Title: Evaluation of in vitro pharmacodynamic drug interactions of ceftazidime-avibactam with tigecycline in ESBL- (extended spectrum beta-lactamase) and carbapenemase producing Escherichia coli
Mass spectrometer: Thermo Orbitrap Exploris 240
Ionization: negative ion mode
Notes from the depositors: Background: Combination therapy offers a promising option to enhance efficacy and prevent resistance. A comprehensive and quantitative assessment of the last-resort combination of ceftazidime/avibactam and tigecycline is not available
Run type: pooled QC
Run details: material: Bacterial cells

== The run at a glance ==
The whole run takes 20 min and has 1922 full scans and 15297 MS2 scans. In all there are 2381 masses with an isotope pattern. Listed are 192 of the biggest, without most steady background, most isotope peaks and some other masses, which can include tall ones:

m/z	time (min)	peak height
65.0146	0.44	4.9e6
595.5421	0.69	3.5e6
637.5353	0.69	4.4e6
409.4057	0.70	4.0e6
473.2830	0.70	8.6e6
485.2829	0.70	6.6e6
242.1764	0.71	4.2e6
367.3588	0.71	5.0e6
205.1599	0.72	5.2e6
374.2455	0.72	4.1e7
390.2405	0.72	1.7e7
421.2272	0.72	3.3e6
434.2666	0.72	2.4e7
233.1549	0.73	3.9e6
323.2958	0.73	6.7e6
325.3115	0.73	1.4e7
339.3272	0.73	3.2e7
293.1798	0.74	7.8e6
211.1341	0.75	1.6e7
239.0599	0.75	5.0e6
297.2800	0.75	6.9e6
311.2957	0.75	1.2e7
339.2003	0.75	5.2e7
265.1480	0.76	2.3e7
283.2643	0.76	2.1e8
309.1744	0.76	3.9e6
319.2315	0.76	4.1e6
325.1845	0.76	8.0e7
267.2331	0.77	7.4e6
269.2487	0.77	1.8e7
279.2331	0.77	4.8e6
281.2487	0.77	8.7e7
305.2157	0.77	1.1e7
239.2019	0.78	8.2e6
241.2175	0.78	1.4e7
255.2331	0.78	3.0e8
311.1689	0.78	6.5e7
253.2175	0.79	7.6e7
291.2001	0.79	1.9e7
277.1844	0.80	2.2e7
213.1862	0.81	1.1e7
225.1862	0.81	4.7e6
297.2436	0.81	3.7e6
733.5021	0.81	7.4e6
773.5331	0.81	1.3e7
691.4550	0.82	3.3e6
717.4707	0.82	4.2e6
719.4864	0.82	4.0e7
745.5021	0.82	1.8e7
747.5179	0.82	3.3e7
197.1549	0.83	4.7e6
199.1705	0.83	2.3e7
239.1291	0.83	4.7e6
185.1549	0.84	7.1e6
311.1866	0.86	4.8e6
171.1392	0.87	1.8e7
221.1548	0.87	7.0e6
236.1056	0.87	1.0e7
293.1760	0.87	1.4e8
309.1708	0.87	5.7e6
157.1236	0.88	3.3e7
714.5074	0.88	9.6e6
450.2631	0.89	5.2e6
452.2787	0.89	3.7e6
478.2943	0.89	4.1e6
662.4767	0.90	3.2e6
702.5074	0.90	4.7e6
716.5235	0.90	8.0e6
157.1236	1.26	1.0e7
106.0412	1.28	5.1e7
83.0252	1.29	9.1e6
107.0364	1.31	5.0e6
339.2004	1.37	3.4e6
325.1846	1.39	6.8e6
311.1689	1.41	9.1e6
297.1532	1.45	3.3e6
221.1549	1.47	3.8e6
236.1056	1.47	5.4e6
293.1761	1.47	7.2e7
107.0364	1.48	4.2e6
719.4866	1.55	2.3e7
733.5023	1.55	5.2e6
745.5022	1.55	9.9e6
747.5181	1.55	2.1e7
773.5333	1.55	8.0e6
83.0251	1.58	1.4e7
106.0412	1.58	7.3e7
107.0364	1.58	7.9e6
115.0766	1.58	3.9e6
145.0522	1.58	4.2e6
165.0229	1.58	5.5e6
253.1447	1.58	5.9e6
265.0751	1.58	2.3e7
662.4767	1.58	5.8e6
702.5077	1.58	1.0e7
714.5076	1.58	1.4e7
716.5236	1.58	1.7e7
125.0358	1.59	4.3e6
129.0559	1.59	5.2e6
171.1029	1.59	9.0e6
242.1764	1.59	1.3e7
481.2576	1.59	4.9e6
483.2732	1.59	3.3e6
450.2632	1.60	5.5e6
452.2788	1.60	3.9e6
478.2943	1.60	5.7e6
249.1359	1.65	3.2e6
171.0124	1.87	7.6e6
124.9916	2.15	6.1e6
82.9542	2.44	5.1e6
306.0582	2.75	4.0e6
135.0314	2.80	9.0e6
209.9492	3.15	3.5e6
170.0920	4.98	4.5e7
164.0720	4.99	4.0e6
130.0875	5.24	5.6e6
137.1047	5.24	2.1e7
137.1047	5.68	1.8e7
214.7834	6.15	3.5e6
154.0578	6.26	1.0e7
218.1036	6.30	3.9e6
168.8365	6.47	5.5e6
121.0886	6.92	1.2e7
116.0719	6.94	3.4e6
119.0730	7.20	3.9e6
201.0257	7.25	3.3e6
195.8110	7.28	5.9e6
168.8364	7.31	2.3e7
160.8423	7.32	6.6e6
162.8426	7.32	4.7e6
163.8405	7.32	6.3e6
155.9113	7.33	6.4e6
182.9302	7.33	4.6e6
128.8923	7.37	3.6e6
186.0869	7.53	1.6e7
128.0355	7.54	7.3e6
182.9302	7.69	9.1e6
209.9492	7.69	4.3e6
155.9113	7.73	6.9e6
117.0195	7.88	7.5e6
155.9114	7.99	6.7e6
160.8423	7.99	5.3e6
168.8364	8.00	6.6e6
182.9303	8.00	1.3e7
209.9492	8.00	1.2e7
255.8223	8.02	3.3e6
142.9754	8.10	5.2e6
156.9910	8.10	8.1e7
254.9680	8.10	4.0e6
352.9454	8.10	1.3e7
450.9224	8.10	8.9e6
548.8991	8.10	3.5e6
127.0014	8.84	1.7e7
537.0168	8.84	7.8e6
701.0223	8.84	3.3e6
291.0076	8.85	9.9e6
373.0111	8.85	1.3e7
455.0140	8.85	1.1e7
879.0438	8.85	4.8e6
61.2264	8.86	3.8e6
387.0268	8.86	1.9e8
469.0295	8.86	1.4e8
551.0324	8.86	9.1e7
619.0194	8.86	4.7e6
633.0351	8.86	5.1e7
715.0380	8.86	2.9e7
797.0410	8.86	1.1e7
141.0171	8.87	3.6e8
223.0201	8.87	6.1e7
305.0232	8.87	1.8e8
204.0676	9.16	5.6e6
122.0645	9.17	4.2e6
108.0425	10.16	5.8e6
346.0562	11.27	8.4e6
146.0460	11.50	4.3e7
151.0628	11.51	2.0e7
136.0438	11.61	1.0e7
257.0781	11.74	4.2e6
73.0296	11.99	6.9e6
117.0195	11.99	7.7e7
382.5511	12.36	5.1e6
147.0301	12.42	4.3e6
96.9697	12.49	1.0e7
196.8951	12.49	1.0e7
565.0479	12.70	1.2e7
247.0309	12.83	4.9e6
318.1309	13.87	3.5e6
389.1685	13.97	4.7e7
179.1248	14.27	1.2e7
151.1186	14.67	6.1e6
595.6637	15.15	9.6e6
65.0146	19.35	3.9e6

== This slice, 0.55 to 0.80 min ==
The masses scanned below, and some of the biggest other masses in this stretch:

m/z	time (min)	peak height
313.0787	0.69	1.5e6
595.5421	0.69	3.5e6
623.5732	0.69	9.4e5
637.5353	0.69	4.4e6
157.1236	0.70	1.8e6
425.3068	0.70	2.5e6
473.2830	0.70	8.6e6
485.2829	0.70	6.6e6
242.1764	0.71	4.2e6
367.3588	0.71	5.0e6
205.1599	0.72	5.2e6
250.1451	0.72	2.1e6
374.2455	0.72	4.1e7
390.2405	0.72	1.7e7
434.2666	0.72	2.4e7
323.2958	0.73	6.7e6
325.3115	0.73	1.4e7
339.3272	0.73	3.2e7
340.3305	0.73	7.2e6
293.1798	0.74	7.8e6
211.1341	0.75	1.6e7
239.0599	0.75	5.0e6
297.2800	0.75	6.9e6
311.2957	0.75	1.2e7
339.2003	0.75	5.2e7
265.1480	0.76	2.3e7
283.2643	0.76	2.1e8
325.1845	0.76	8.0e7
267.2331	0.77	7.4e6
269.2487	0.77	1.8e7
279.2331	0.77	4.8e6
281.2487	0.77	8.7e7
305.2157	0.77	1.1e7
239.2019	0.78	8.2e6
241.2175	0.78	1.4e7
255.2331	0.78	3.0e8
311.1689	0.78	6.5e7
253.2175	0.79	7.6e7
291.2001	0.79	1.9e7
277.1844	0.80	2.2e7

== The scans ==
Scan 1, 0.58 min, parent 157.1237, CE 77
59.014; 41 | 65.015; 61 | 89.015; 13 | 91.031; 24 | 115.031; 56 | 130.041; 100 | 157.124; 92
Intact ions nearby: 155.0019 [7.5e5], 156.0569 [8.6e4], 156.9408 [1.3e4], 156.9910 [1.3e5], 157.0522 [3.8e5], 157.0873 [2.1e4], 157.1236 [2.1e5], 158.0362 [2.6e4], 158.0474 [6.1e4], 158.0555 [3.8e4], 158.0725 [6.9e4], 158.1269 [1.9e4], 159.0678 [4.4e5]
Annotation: Ion C9H17O2-, likely [M-H]- of C9H18O2; structure open. Some main peaks are unassigned, so the spectrum may be mixed. The spectrum may be mixed.

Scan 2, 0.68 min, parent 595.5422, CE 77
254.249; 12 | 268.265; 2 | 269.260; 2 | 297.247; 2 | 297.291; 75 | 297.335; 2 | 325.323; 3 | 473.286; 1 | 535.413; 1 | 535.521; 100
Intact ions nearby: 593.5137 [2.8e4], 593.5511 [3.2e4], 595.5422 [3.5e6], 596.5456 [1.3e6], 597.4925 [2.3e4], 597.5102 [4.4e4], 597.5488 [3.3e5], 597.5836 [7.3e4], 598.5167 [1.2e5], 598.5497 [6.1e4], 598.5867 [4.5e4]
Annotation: Composition C36H71N2O4-; not identified further. Class: Fatty Acyls.
Peaks:
- 254.249: C16H32NO-
- 297.291: C18H37N2O-
- 535.521: C34H67N2O2-

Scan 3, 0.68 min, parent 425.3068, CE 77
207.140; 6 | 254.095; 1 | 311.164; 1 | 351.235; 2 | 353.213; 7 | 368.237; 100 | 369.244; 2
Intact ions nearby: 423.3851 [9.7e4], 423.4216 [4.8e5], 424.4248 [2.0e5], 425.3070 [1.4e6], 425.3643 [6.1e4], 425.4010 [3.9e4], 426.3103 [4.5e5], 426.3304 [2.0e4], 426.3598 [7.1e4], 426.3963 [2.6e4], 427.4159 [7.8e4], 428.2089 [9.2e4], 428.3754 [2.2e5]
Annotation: Ion C28H41O3-, likely [M-H]- of C28H42O3; structure open.
Peaks:
- 207.140: C13H19O2-
- 353.213: C23H29O3-
- 368.237: C24H32O3-•
Chance of each structure for C28H42O3 [M-H]-:
- CC(C)(C)c1cc(O)cc(C(C)(C)C)c1Oc1c(C(C)(C)C)cc(O)cc1C(C)(C)C, p=0.11
- CC(C)(C)c1cc(Oc2cc(C(C)(C)C)c(O)c(C(C)(C)C)c2)cc(C(C)(C)C)c1O, p=0.08
- CC(C)(C)c1cc(Oc2cc(C(C)(C)C)c(O)cc2C(C)(C)C)c(C(C)(C)C)cc1O, p=0.04
- 3,5-dibutyl-4-(2,6-dibutyl-4-hydroxyphenoxy)phenol, CCCCc1cc(O)cc(CCCC)c1Oc1c(CCCC)cc(O)cc1CCCC, p=0.04
- other, p=0.73

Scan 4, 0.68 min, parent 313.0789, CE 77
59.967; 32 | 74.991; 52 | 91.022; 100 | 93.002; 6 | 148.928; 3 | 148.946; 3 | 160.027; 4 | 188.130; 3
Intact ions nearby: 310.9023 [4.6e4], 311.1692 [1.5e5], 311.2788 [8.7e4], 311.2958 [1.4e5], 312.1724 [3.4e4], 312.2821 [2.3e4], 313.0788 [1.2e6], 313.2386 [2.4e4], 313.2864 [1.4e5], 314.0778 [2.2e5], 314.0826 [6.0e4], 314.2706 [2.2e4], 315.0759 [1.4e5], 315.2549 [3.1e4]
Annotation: Best formula C11H22O6S2 as [M-H]-; not identified further.
Peaks:
- 74.991: C2H3OS-
- 91.022: C3H7OS-
- 93.002: C2H5O2S-

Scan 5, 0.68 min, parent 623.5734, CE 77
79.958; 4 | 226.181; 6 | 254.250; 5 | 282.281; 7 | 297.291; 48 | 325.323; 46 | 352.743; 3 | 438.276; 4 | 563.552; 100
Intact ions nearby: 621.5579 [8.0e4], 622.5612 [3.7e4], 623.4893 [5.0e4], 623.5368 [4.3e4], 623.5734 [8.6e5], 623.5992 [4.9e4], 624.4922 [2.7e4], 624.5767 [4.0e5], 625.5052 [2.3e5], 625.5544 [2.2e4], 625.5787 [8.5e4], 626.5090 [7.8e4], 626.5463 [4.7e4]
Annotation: Composition C38H75N2O4-; not identified further.
Peaks:
- 226.181: C13H24NO2-
- 282.281: C18H36NO-
- 297.291: C18H37N2O-
- 325.323: C20H41N2O-
- 563.552: C36H71N2O2-

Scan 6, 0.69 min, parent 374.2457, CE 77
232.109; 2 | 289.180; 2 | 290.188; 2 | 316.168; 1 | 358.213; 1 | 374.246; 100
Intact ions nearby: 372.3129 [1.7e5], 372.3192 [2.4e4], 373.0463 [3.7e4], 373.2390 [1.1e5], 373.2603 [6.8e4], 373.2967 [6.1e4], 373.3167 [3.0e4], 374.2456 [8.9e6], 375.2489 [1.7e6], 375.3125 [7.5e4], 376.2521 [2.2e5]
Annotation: [M-H]- of C21H33N3O3; best candidate, uncertain: CC(C)(C)C(=O)Nc1cc(NC(=O)C(C)(C)C)cc(NC(=O)C(C)(C)C)c1. Class: Benzene and substituted derivatives.
Peaks:
- 232.109: C12H14N3O2-
- 289.180: C16H23N3O2-•
- 290.188: C16H24N3O2-
- 316.168: C17H22N3O3-
- 358.213: C20H28N3O3-
- 374.246: C21H32N3O3- precursor
Chance of each structure for C21H33N3O3 [M-H]-:
- CC(C)(C)C(=O)Nc1cc(NC(=O)C(C)(C)C)cc(NC(=O)C(C)(C)C)c1, p=0.65
- CC(C)(C)C(=O)Nc1ccc(NC(=O)C(C)(C)C)c(NC(=O)C(C)(C)C)c1, p=0.03
- other, p=0.32

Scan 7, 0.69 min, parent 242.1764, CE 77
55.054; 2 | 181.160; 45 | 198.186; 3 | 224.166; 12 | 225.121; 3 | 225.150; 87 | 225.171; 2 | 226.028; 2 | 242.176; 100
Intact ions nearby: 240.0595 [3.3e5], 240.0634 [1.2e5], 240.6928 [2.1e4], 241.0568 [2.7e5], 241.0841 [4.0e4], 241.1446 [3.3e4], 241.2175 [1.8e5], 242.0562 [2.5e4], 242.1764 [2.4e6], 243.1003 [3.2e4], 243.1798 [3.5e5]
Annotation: Ion C13H24NO3-, likely [M-H]- of C13H25NO3; structure open. Class: Fatty Acyls.
Peaks:
- 181.160: C12H21O-
- 224.166: C13H22NO2-
- 225.150: C13H21O3-
- 242.176: C13H24NO3- precursor
Chance of each structure for C13H25NO3 [M-H]-:
- 13-amino-13-oxotridecanoic acid, NC(=O)CCCCCCCCCCCC(=O)O (in silico), p=0.17
- other, p=0.83

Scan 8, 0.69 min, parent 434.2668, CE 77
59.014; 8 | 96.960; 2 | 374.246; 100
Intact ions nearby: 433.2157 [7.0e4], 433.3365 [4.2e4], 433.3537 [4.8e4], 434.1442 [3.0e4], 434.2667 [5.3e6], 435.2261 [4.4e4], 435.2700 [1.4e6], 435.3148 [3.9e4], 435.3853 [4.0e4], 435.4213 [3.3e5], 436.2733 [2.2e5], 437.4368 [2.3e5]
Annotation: Appears at about the same time as scan 6, and the two masses fit one molecule, C21H33N3O3, as [M-H]- there and [M+CH3COO]- here. The ion is then C23H36N3O5-.
Peaks:
- 59.014: C2H3O2-
- 374.246: C21H32N3O3-
Chance of each structure for C21H33N3O3 [M+CH3COO]-:
- CC(C)(C)C(=O)Nc1cc(NC(=O)C(C)(C)C)cc(NC(=O)C(C)(C)C)c1, p=0.49
- N-[3,5-bis(3-methylbutanoylamino)phenyl]-3-methylbutanamide, CC(C)CC(=O)Nc1cc(NC(=O)CC(C)C)cc(NC(=O)CC(C)C)c1, p=0.04
- other, p=0.47

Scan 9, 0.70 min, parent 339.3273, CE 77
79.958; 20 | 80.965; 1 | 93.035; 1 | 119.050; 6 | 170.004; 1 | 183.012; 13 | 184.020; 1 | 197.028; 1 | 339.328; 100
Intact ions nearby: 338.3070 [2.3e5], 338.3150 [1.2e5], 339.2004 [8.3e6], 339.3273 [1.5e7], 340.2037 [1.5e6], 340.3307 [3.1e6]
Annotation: Tentative composition C22H43O2-. Possibly formed in the source.

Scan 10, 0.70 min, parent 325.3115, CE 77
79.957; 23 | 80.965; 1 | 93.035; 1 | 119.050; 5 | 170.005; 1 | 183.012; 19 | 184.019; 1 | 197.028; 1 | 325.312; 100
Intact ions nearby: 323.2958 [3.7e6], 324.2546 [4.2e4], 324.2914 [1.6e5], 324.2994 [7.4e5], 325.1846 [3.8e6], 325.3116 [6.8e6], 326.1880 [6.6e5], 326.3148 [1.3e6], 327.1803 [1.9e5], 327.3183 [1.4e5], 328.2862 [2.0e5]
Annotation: Tentative composition C21H41O2-.

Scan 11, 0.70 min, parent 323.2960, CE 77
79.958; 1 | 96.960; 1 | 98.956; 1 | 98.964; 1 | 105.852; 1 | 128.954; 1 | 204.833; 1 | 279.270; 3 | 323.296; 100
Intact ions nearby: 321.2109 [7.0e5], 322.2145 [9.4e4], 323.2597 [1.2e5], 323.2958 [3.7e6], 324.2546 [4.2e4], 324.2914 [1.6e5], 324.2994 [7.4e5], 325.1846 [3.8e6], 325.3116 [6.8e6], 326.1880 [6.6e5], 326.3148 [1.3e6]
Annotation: Ion C21H39O2-, likely [M-H]- of C21H40O2; structure open.

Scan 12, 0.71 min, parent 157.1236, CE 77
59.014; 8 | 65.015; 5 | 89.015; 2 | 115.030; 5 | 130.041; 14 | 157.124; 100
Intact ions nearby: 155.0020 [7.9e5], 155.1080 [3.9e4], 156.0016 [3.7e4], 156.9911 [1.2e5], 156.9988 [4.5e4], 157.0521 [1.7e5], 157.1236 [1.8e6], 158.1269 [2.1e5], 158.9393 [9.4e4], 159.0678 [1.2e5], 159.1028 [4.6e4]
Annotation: Ion C9H17O2-, likely [M-H]- of C9H18O2; structure open.

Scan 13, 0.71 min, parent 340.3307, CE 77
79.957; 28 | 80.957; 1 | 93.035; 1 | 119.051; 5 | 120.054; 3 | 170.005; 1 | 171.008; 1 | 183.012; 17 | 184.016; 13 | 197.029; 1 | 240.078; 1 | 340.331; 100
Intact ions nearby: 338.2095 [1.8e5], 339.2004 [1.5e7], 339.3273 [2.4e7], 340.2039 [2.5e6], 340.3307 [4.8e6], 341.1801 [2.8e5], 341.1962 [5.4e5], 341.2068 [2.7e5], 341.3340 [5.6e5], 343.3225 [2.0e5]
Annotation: Tentative composition C22H43O2-. The selected precursor is its M+1 isotope peak.

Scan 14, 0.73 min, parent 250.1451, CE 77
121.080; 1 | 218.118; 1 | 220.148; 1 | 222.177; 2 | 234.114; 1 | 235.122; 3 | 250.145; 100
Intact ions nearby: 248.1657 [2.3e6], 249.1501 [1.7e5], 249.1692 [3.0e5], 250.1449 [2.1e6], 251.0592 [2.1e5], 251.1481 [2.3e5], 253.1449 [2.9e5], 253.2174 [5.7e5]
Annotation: Composition C14H20NO3-; not identified further.
Peaks:
- 218.118: C13H16NO2-
- 234.114: C13H16NO3-
- 235.122: C13H17NO3-•
- 250.145: C14H20NO3- precursor

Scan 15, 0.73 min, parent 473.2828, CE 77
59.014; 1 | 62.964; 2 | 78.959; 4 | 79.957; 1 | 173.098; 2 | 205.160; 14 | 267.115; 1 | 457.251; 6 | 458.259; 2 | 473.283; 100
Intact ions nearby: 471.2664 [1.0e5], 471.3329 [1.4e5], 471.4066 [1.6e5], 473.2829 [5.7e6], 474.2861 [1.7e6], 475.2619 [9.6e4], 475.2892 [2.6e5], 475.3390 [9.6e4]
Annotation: Ion C28H42O4P-, likely [M-H]- of C28H43O4P; structure open. Class: Organic phosphoric acids and derivatives.
Peaks:
- 78.959: O3P-
- 173.098: C12H13O-
- 205.160: C14H21O-
- 267.115: C14H20O3P-
- 457.251: C27H38O4P-
- 458.259: C27H39O4P-•
- 473.283: C28H42O4P- precursor
Chance of each structure for C28H43O4P [M-H]-:
- bis(2,4-ditert-butylphenyl) hydrogen phosphate, CC(C)(C)c1ccc(OP(=O)(O)Oc2ccc(C(C)(C)C)cc2C(C)(C)C)c(C(C)(C)C)c1, p=0.46
- bis(3,5-ditert-butyl-4-hydroxyphenyl)phosphinic acid, CC(C)(C)c1cc(P(=O)(O)c2cc(C(C)(C)C)c(O)c(C(C)(C)C)c2)cc(C(C)(C)C)c1O, p=0.09
- CC(C)(C)CC(C)(C)c1ccc(OP(=O)(O)Oc2ccc(C(C)(C)CC(C)(C)C)cc2)cc1, p=0.06
- bis(3,5-ditert-butylphenyl) hydrogen phosphate, CC(C)(C)c1cc(OP(=O)(O)Oc2cc(C(C)(C)C)cc(C(C)(C)C)c2)cc(C(C)(C)C)c1, p=0.03
- other, p=0.36

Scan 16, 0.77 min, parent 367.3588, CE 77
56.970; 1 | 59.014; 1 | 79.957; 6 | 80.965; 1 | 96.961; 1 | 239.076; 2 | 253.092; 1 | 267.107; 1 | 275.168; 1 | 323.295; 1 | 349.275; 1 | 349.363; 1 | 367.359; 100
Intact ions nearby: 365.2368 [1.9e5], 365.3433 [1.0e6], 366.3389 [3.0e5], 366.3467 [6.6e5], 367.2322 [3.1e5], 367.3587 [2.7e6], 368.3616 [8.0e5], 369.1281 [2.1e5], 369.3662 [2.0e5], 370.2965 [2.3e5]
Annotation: Tentative composition C24H47O2-.

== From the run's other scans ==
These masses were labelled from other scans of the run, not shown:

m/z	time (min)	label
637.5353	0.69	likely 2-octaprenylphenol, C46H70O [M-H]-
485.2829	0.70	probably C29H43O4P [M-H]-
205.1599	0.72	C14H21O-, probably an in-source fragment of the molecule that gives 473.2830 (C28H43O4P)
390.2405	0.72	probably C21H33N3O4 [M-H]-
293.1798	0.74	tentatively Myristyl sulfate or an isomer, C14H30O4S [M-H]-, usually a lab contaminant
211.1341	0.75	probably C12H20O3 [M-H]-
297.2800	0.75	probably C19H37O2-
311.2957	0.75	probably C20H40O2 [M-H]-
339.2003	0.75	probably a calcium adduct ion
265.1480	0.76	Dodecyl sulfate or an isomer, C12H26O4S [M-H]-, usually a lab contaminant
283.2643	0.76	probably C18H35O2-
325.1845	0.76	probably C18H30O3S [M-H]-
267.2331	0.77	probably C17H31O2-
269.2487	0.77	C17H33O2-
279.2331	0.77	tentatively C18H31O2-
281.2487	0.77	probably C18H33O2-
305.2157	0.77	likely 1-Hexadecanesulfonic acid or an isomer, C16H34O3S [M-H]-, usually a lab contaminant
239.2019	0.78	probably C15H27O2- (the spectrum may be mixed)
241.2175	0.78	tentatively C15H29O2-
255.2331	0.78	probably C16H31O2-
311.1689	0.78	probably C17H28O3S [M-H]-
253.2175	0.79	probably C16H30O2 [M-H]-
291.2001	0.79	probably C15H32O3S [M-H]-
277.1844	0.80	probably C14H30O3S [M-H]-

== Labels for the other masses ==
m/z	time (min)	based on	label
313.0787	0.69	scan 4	probably C11H22O6S2 [M-H]-
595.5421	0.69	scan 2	C36H71N2O4-
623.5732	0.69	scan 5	C38H75N2O4-
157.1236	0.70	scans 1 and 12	probably C9H18O2 [M-H]- (the spectrum may be mixed)
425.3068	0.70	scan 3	probably C28H42O3 [M-H]-
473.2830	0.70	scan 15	probably C28H43O4P [M-H]-
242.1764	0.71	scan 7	probably C13H25NO3 [M-H]-
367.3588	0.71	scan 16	tentatively C24H47O2-
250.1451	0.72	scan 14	C14H20NO3-
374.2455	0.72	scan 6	tentatively CC(C)(C)C(=O)Nc1cc(NC(=O)C(C)(C)C)cc(NC(=O)C(C)(C)C)c1, C21H33N3O3 [M-H]-, usually a lab contaminant
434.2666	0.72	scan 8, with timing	probably [M+CH3COO]- of the molecule that gives 374.2455 (C21H33N3O3), usually a lab contaminant
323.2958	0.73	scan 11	probably C21H40O2 [M-H]-
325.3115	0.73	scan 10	tentatively C21H41O2-
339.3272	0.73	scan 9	tentatively C22H43O2-
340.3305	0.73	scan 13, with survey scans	probably an isotope peak of 339.3272
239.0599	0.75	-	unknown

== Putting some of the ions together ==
- At 0.70 min, 2 masses probably come from one molecule, C28H43O4P: 473.2830 [M-H]- and 205.1599 fragment.
- At 0.72 min, 2 masses probably come from one molecule, tentatively CC(C)(C)C(=O)Nc1cc(NC(=O)C(C)(C)C)cc(NC(=O)C(C)(C)C)c1 (C21H33N3O3), usually a lab contaminant: 374.2455 [M-H]- and 434.2666 [M+CH3COO]-.